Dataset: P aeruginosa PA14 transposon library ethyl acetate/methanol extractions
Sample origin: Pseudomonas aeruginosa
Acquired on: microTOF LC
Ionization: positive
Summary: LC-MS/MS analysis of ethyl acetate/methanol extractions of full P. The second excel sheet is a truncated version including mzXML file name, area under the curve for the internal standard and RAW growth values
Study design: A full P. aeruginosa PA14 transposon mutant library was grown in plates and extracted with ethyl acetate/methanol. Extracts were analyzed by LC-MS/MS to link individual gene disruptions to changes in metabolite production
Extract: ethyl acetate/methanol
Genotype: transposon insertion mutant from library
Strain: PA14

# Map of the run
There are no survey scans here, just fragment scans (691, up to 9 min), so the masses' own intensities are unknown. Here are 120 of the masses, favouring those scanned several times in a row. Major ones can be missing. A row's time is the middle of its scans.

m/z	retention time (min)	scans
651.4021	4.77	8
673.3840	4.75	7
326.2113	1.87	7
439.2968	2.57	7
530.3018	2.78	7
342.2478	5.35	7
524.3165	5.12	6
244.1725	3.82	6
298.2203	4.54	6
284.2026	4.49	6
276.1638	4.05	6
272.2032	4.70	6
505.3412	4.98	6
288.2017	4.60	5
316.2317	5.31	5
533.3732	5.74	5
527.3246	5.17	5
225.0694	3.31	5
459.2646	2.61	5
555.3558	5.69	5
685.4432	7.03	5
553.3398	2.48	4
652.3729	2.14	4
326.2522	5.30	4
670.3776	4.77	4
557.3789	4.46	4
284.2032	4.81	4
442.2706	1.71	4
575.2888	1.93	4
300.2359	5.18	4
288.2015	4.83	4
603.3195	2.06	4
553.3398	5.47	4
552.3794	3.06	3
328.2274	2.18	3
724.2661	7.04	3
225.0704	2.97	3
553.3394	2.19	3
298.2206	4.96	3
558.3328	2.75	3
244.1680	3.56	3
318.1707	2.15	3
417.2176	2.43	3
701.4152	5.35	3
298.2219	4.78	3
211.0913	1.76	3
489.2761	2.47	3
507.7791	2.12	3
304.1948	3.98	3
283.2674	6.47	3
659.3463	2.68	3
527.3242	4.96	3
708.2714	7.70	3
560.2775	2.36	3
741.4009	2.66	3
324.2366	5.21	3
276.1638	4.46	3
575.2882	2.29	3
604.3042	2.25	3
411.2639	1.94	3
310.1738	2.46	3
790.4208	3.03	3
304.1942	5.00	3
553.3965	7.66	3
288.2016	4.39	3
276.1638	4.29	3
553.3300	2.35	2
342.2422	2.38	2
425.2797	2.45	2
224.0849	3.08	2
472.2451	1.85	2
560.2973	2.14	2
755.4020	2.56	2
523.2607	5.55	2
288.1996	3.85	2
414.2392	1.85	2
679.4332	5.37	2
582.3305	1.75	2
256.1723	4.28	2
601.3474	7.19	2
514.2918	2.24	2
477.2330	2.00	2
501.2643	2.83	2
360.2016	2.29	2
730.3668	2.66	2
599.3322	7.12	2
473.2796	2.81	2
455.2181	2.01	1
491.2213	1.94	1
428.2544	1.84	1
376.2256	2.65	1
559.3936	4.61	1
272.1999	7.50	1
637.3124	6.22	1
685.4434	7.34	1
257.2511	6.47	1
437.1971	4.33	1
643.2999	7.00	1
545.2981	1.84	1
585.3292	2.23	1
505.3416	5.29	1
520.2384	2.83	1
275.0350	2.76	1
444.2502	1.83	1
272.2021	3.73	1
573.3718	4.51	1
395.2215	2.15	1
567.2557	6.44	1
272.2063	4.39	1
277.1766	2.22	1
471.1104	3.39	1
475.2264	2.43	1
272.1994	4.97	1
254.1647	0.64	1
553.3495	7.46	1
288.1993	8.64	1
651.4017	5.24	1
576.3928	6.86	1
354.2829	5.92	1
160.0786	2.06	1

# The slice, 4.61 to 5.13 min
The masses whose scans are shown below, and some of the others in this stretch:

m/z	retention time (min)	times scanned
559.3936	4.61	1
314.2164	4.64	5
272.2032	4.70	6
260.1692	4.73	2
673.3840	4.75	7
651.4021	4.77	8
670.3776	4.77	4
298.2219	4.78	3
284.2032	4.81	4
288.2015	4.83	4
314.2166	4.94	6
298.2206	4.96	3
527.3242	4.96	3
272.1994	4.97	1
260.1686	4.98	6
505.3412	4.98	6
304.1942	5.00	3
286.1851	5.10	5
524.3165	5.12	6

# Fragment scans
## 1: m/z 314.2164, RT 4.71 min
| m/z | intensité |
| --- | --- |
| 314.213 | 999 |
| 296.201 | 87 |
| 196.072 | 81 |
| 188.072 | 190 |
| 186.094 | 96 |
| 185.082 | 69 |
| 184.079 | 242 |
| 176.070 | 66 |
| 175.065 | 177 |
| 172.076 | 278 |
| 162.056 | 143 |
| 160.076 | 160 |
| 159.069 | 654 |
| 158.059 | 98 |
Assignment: Likely formula C20H27NO2 ([M+H]+, ion C20H28NO2+). Confidence 0.74.
Assigned peaks: 158.059 C10H8NO+; 160.076 C10H10NO+; 162.056 C9H8NO2+; 172.076 C11H10NO+; 188.072 C11H10NO2+; 296.201 C20H26NO+ (loss of H2O)

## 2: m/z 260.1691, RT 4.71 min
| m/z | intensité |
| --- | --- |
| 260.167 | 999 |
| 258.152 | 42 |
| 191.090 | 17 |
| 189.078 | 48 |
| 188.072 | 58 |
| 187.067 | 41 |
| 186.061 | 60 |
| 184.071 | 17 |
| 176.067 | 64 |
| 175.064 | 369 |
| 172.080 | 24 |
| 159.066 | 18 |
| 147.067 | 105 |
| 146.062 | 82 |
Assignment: Likely formula C16H21NO2 ([M+H]+, ion C16H22NO2+). Confidence 0.75.
Structure candidates for C16H21NO2 [M+H]+, most likely first: 24% 2-heptyl-3-hydroxy-4(1H)-Quinolone, CCCCCCCc1nc2ccccc2c(O)c1O; 76% not listed
Assigned peaks: 146.062 C9H8NO+; 188.072 C11H10NO2+ (loss of C5H12); 260.167 C16H22NO2+ precursor

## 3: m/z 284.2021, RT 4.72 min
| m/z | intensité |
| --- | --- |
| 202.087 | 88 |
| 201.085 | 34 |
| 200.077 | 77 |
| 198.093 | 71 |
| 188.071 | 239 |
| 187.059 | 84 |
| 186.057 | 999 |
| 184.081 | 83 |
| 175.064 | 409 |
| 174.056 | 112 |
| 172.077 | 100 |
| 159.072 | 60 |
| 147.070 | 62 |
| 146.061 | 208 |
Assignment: Tentative composition C19H26NO+. A better scan would help confirm this. Some main peaks are unassigned, so the spectrum may be mixed.

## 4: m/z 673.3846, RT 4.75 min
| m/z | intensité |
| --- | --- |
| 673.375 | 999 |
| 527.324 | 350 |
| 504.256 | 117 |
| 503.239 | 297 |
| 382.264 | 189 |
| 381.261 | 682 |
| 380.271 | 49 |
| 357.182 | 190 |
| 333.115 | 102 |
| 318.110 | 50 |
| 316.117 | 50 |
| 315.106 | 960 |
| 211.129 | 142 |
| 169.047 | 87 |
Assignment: [M+Na]+ of C32H58O13; a weak lead is Rha-Rha-C10-C10, CCCCCCCC(CC(=O)O)OC(=O)CC(CCCCCCC)OC1OC(C)C(O)C(O)C1OC1OC(C)C(O)C(O)C1O or something close to it. Confidence 0.63. Class: Fatty Acyls.
Assigned peaks: 169.047 C6H10NaO4+; 211.129 C10H20NaO3+; 673.375 C32H58NaO13+ precursor

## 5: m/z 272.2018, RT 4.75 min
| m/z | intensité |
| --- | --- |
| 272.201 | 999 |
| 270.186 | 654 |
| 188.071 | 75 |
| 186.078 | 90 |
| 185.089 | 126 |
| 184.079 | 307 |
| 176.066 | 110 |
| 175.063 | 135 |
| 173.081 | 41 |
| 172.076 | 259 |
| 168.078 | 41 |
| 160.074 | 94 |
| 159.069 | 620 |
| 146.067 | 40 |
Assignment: Composition C18H26NO+; not identified further. A better scan would help confirm this.

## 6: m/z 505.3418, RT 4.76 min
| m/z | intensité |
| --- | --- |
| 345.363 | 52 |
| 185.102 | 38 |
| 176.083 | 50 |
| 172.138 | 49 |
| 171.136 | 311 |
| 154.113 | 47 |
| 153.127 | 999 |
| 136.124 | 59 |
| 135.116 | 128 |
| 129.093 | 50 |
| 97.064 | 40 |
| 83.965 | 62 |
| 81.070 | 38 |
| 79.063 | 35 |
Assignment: Likely Rha-C10-C10, CCCCCCCC(CC(=O)O)OC(=O)CC(CCCCCCC)OC1OC(C)C(O)C(O)C1O or a close isomer (C26H48O9, [M+H]+). Confidence 0.76. Class: Fatty Acyls.
Assigned peaks: 129.093 C7H13O2+; 135.116 C10H15+; 153.127 C10H17O+; 171.136 C10H19O2+

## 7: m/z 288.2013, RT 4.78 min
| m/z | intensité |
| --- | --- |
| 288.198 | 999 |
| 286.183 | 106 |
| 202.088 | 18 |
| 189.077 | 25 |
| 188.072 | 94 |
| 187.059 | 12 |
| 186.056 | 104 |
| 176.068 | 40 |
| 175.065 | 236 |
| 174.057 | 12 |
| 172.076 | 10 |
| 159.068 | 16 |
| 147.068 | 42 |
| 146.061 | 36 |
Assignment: Reads as calcium adduct ion (CaC17H30N+). Confidence 0.56.

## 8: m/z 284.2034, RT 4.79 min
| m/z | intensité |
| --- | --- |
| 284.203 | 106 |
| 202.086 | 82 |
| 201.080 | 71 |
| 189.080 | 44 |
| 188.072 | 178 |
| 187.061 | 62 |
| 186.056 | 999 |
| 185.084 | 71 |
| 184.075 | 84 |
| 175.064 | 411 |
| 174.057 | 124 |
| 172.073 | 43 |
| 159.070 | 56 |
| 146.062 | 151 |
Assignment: Reads as calcium adduct ion (CaC13H30N3O+). Confidence 0.91.

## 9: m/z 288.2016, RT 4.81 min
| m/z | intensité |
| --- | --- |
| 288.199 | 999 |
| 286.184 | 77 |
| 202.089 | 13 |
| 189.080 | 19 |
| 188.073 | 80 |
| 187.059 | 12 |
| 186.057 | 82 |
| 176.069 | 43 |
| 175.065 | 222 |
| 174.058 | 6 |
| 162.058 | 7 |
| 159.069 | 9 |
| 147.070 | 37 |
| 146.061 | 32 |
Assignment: Reads as calcium adduct ion (CaC17H30N+). Confidence 0.56.

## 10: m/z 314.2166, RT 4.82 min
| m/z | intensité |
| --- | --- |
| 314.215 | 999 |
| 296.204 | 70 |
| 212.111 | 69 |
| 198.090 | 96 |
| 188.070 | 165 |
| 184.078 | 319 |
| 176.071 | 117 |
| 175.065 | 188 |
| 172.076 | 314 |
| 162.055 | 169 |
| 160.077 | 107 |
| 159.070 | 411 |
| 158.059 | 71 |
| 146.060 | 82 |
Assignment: Likely formula C20H27NO2 ([M+H]+, ion C20H28NO2+). Confidence 0.76.
Assigned peaks: 146.060 C9H8NO+; 158.059 C10H8NO+; 160.077 C10H10NO+; 162.055 C9H8NO2+; 172.076 C11H10NO+; 176.071 C10H10NO2+; 188.070 C11H10NO2+; 198.090 C13H12NO+; 296.204 C20H26NO+ (loss of H2O); 314.215 C20H28NO2+ precursor

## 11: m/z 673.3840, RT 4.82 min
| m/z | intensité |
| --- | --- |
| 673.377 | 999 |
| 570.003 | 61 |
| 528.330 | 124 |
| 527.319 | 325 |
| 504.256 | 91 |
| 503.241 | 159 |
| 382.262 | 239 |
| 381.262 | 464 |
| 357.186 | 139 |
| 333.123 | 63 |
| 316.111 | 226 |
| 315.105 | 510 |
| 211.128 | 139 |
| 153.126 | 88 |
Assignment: [M+Na]+ of C32H58O13; a weak lead is Rha-Rha-C10-C10, CCCCCCCC(CC(=O)O)OC(=O)CC(CCCCCCC)OC1OC(C)C(O)C(O)C1OC1OC(C)C(O)C(O)C1O or something close to it. Confidence 0.62. Class: Fatty Acyls.
Assigned peaks: 211.128 C10H20NaO3+; 503.241 C22H40NaO11+; 527.319 C26H48NaO9+; 673.377 C32H58NaO13+ precursor

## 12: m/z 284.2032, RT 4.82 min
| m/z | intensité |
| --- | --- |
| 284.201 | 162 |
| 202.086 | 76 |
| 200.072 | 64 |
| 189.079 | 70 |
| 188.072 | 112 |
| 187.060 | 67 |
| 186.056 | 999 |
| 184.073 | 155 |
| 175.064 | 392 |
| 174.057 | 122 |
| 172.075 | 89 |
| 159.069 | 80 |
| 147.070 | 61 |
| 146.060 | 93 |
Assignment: Tentative composition C19H26NO+. A better scan would help confirm this. Some main peaks are unassigned, so the spectrum may be mixed.

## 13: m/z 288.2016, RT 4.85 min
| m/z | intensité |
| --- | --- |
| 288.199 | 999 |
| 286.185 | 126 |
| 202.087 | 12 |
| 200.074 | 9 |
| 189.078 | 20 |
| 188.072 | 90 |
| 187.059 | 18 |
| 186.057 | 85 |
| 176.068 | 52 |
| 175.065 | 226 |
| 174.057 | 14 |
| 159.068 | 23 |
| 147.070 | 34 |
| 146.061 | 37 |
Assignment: Reads as calcium adduct ion (CaC17H30N+). Confidence 0.56.

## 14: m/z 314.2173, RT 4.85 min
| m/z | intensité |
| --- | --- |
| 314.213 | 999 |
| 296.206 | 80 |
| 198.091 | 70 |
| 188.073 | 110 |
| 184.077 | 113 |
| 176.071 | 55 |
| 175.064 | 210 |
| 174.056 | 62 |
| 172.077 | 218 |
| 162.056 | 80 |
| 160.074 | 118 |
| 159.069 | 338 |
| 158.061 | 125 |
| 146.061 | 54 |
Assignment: Reads as calcium adduct ion (CaC17H33NNa+). Confidence 0.66.

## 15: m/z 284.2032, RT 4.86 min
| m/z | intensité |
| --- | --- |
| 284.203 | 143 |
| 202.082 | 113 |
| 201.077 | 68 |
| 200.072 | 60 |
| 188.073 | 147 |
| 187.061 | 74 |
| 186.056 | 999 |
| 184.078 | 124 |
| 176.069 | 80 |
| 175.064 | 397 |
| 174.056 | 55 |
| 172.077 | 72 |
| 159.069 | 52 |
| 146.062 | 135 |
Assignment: Reads as calcium adduct ion (CaC13H30N3O+). Confidence 0.91.

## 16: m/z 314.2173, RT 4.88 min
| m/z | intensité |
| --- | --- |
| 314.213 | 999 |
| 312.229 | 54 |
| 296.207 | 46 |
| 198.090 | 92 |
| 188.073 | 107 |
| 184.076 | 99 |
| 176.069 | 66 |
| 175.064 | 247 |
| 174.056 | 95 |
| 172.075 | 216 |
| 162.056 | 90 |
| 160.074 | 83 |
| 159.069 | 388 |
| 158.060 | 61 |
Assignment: Reads as calcium adduct ion (CaC17H33NNa+). Confidence 0.66.

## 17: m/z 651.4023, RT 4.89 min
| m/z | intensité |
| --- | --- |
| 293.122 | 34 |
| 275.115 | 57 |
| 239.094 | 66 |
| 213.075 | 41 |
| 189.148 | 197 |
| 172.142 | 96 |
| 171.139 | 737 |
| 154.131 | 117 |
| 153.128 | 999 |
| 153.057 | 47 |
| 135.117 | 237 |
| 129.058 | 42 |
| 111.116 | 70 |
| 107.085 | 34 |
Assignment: Appears at about the same time as scan 4, and the two masses fit one molecule, C32H58O13, as [M+Na]+ there and [M+H]+ here. [M+H]+ of C32H58O13; a weak lead is Rha-Rha-C10-C10, CCCCCCCC(CC(=O)O)OC(=O)CC(CCCCCCC)OC1OC(C)C(O)C(O)C1OC1OC(C)C(O)C(O)C1O or something close to it. Confidence 0.50. Class: Fatty Acyls.
Assigned peaks: 111.116 C8H15+; 135.117 C10H15+; 153.128 C10H17O+; 171.139 C10H19O2+; 189.148 C10H21O3+; 213.075 C10H13O5+; 239.094 C12H15O5+; 275.115 C12H19O7+

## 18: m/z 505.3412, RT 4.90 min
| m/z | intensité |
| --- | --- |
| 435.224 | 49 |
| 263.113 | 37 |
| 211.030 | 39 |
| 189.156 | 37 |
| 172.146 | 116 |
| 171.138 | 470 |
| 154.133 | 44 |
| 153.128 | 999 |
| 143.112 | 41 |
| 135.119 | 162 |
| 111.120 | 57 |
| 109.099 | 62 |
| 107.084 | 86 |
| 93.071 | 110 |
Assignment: Likely Rha-C10-C10, CCCCCCCC(CC(=O)O)OC(=O)CC(CCCCCCC)OC1OC(C)C(O)C(O)C1O or a close isomer (C26H48O9, [M+H]+). Confidence 0.77. Class: Fatty Acyls.
Assigned peaks: 93.071 C7H9+; 107.084 C8H11+; 109.099 C8H13+; 135.119 C10H15+; 153.128 C10H17O+; 171.138 C10H19O2+

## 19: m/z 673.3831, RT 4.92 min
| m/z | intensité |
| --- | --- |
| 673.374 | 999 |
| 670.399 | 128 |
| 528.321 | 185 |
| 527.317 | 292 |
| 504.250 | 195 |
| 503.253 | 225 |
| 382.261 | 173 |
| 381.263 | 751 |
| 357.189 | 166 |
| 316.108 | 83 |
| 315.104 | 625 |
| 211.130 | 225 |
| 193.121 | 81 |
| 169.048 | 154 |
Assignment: [M+Na]+ of C32H58O13; a weak lead is Rha-Rha-C10-C10, CCCCCCCC(CC(=O)O)OC(=O)CC(CCCCCCC)OC1OC(C)C(O)C(O)C1OC1OC(C)C(O)C(O)C1O or something close to it. Confidence 0.62. Class: Fatty Acyls.
Assigned peaks: 211.130 C10H20NaO3+; 503.253 C24H39O11+; 527.317 C26H48NaO9+; 673.374 C32H58NaO13+ precursor

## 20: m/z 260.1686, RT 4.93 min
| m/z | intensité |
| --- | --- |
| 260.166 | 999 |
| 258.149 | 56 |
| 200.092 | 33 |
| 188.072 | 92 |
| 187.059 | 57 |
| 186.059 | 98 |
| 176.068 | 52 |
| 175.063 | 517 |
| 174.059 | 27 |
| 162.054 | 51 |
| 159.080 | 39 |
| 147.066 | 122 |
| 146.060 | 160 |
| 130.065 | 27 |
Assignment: Likely formula C16H21NO2 ([M+H]+, ion C16H22NO2+). Confidence 0.75.
Structure candidates for C16H21NO2 [M+H]+, most likely first: 24% 2-heptyl-3-hydroxy-4(1H)-Quinolone, CCCCCCCc1nc2ccccc2c(O)c1O; 76% not listed
Assigned peaks: 130.065 C9H8N+; 146.060 C9H8NO+; 159.080 C11H11O+; 162.054 C9H8NO2+ (loss of C7H14); 188.072 C11H10NO2+ (loss of C5H12); 260.166 C16H22NO2+ precursor

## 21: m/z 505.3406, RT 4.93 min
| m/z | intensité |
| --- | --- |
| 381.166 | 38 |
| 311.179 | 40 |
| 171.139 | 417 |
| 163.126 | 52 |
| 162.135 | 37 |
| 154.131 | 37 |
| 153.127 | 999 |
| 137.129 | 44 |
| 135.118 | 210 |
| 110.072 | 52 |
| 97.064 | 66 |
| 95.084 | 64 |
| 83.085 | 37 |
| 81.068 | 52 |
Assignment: Likely Rha-C10-C10, CCCCCCCC(CC(=O)O)OC(=O)CC(CCCCCCC)OC1OC(C)C(O)C(O)C1O or a close isomer (C26H48O9, [M+H]+). Confidence 0.78. Class: Fatty Acyls.
Assigned peaks: 81.068 C6H9+; 95.084 C7H11+; 97.064 C6H9O+; 135.118 C10H15+; 153.127 C10H17O+; 171.139 C10H19O2+

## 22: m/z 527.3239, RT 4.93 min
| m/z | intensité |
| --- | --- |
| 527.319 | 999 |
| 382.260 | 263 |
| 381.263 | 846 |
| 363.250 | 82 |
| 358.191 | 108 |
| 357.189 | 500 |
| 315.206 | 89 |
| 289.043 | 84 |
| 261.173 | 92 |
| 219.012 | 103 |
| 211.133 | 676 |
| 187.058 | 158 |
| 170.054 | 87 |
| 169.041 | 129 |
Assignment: Comes out with scan 6, and together they fit one molecule, C26H48O9, as [M+H]+ there and [M+Na]+ here. Likely Rha-C10-C10, CCCCCCCC(CC(=O)O)OC(=O)CC(CCCCCCC)OC1OC(C)C(O)C(O)C1O or a close isomer (C26H48O9, [M+Na]+). Confidence 0.77. Class: Fatty Acyls.
Assigned peaks: 211.133 C12H19O3+; 363.250 C20H36NaO4+; 527.319 C26H48NaO9+ precursor

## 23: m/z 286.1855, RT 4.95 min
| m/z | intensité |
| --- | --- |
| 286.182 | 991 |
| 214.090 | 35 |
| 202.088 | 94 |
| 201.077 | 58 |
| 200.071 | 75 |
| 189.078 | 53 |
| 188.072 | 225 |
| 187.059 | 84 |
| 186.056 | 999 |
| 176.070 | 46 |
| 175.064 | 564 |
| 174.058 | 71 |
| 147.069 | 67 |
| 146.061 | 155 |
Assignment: Reads as calcium adduct ion (CaC15H29NNa+). Confidence 0.79.

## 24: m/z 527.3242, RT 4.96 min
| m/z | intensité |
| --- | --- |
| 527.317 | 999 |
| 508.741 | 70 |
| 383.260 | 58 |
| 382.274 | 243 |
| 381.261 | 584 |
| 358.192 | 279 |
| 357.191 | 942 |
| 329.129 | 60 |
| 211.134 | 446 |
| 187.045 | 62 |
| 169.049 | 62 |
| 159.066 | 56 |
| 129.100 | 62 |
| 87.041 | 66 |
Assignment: This mass peaks at the same time as that of scan 6, and together they fit one molecule, C26H48O9, as [M+H]+ there and [M+Na]+ here. [M+Na]+ of C26H48O9; a weak lead is Rha-C10-C10, CCCCCCCC(CC(=O)O)OC(=O)CC(CCCCCCC)OC1OC(C)C(O)C(O)C1O or something close to it. Confidence 0.51.
Assigned peaks: 159.066 C7H11O4+; 169.049 C8H9O4+; 187.045 C4H11O8+; 211.134 C12H19O3+; 381.261 C20H38NaO5+; 527.317 C26H48NaO9+ precursor

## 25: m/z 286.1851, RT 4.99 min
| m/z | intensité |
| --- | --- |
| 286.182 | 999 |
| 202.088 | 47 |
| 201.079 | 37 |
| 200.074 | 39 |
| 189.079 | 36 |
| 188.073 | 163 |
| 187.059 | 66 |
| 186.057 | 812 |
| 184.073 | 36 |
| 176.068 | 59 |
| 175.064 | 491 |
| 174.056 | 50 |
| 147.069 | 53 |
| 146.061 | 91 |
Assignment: Reads as calcium adduct ion (CaC15H29NNa+). Confidence 0.79.

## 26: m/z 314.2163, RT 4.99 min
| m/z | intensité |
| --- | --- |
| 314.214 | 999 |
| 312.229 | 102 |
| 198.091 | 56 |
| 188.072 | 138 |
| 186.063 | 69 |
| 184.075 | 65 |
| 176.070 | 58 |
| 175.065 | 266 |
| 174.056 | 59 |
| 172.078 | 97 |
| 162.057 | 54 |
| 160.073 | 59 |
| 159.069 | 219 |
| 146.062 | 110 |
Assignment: Likely formula C20H27NO2 ([M+H]+, ion C20H28NO2+). Confidence 0.87.
Structure candidates for C20H27NO2 [M+H]+, most likely first: 27% 1-hydroxy-2-[(Z)-undec-4-enyl]quinolin-4-one, CCCCCCC=CCCCc1cc(=O)c2ccccc2n1O; 4% 1-methoxy-3-methyl-2-[(E)-non-2-enyl]quinolin-4-one, CCCCCCC=CCc1c(C)c(=O)c2ccccc2n1OC; 69% not listed
Assigned peaks: 146.062 C9H8NO+; 162.057 C9H8NO2+; 174.056 C10H8NO2+; 184.075 C12H10NO+; 188.072 C11H10NO2+; 198.091 C13H12NO+; 314.214 C20H28NO2+ precursor

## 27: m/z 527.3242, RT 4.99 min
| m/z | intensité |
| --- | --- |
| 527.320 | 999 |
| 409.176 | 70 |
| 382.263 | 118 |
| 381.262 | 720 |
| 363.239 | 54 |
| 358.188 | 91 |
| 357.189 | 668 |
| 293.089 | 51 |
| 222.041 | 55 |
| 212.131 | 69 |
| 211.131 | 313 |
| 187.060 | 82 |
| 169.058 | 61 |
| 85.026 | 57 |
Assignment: This mass peaks at the same time as that of scan 6, and together they fit one molecule, C26H48O9, as [M+H]+ there and [M+Na]+ here. Likely Rha-C10-C10, CCCCCCCC(CC(=O)O)OC(=O)CC(CCCCCCC)OC1OC(C)C(O)C(O)C1O or a close isomer (C26H48O9, [M+Na]+). Confidence 0.75. Class: Fatty Acyls.
Assigned peaks: 85.026 C2H6NaO2+; 187.060 C8H11O5+; 293.089 C11H17O9+; 363.239 C18H35O7+; 381.262 C20H38NaO5+; 527.320 C26H48NaO9+ precursor

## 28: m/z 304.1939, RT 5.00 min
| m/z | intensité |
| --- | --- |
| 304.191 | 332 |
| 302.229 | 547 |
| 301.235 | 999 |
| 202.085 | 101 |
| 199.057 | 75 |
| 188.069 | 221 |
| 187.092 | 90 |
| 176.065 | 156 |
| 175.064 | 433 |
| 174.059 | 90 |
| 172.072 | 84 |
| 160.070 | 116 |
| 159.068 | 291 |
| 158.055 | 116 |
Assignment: Composition C18H26NO3+; not identified further. A better scan would help confirm this. Some main peaks are unassigned, so the spectrum may be mixed.

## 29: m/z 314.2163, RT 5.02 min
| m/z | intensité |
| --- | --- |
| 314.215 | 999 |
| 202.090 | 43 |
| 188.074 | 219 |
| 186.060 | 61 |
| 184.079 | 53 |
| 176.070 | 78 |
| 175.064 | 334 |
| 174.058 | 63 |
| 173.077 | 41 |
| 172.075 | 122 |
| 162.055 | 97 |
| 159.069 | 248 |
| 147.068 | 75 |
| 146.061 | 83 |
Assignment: Likely formula C20H27NO2 ([M+H]+, ion C20H28NO2+). Confidence 0.72.
Assigned peaks: 146.061 C9H8NO+; 162.055 C9H8NO2+; 172.075 C11H10NO+; 314.215 C20H28NO2+ precursor

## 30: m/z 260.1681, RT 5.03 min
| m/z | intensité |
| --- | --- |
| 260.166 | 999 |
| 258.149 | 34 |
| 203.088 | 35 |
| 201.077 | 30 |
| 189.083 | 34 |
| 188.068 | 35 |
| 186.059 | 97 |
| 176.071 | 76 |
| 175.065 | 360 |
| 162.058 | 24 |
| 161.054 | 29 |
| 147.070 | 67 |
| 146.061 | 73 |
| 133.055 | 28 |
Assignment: Likely formula C16H21NO2 ([M+H]+, ion C16H22NO2+).

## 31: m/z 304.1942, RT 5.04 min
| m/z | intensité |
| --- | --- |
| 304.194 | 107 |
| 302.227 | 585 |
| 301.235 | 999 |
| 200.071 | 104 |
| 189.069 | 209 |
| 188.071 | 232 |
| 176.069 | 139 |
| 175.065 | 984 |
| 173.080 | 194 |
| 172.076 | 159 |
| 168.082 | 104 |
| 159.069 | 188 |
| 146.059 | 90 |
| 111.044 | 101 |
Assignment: Tentative composition C18H26NO3+. A better scan would help confirm this. Some main peaks are unassigned, so the spectrum may be mixed.

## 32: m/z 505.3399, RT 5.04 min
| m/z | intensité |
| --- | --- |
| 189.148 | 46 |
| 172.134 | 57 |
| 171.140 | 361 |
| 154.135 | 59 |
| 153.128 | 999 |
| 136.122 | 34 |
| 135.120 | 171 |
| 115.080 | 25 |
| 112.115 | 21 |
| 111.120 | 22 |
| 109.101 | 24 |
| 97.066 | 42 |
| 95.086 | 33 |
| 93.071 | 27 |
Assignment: Likely Rha-C10-C10, CCCCCCCC(CC(=O)O)OC(=O)CC(CCCCCCC)OC1OC(C)C(O)C(O)C1O or a close isomer (C26H48O9, [M+H]+). Confidence 0.78. Class: Fatty Acyls.
Assigned peaks: 97.066 C6H9O+; 153.128 C10H17O+; 171.140 C10H19O2+; 189.148 C10H21O3+

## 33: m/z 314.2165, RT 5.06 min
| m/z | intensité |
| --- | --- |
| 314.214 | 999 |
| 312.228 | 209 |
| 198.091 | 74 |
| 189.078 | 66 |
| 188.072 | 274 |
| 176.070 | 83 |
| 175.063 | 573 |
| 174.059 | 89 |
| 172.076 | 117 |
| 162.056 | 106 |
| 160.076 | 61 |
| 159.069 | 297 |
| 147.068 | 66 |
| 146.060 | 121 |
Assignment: Likely formula C20H27NO2 ([M+H]+, ion C20H28NO2+). Confidence 0.70.
Structure candidates for C20H27NO2 [M+H]+, most likely first: 7% 1-hydroxy-2-[(Z)-undec-4-enyl]quinolin-4-one, CCCCCCC=CCCCc1cc(=O)c2ccccc2n1O; 5% 1-methoxy-3-methyl-2-[(E)-non-2-enyl]quinolin-4-one, CCCCCCC=CCc1c(C)c(=O)c2ccccc2n1OC; 88% not listed
Assigned peaks: 146.060 C9H8NO+; 160.076 C10H10NO+; 162.056 C9H8NO2+; 172.076 C11H10NO+; 176.070 C10H10NO2+; 188.072 C11H10NO2+; 198.091 C13H12NO+; 314.214 C20H28NO2+ precursor

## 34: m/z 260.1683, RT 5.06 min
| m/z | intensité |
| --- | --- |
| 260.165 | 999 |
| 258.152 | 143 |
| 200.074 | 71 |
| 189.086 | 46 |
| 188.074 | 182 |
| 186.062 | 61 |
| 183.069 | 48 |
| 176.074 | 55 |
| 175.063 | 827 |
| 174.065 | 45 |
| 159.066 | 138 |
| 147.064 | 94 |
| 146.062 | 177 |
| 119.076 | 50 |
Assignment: Reads as calcium adduct ion (CaC15H26N+). Confidence 0.74.

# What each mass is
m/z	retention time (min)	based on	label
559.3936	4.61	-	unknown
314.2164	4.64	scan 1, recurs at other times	probably C20H27NO2 [M+H]+ (perhaps background, or a peak's tail)
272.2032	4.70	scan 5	probably C18H26NO+
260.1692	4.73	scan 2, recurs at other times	probably C16H21NO2 [M+H]+ (perhaps background, or a peak's tail)
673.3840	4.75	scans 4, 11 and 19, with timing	probably [M+Na]+ of the molecule that gives 651.4021 (tentatively Rha-Rha-C10-C10 or an isomer)
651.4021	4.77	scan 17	tentatively Rha-Rha-C10-C10 or an isomer, C32H58O13 [M+H]+
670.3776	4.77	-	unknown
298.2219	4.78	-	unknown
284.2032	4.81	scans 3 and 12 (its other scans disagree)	tentatively C19H26NO+ (the spectrum may be mixed)
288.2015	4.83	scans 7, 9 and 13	probably a calcium adduct ion
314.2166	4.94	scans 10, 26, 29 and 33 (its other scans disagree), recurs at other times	probably C20H27NO2 [M+H]+ (perhaps background, or a peak's tail)
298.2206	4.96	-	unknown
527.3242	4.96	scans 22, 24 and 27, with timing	probably [M+Na]+ of the molecule that gives 505.3412 (likely Rha-C10-C10 or an isomer)
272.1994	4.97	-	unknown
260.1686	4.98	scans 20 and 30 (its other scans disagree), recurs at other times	probably C16H21NO2 [M+H]+ (perhaps background, or a peak's tail)
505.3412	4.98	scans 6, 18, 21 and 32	likely Rha-C10-C10 or an isomer, C26H48O9 [M+H]+
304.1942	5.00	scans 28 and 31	probably C18H26NO3+ (the spectrum may be mixed)
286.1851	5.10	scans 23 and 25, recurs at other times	probably a calcium adduct ion (perhaps background, or a peak's tail)
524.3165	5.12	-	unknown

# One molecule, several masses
- At 4.77 min, 2 masses probably come from one molecule, tentatively Rha-Rha-C10-C10 or an isomer (C32H58O13): 651.4021 [M+H]+ and 673.3840 [M+Na]+.
- At 4.98 min, 2 masses probably come from one molecule, likely Rha-C10-C10 or an isomer (C26H48O9): 505.3412 [M+H]+ and 527.3242 [M+Na]+.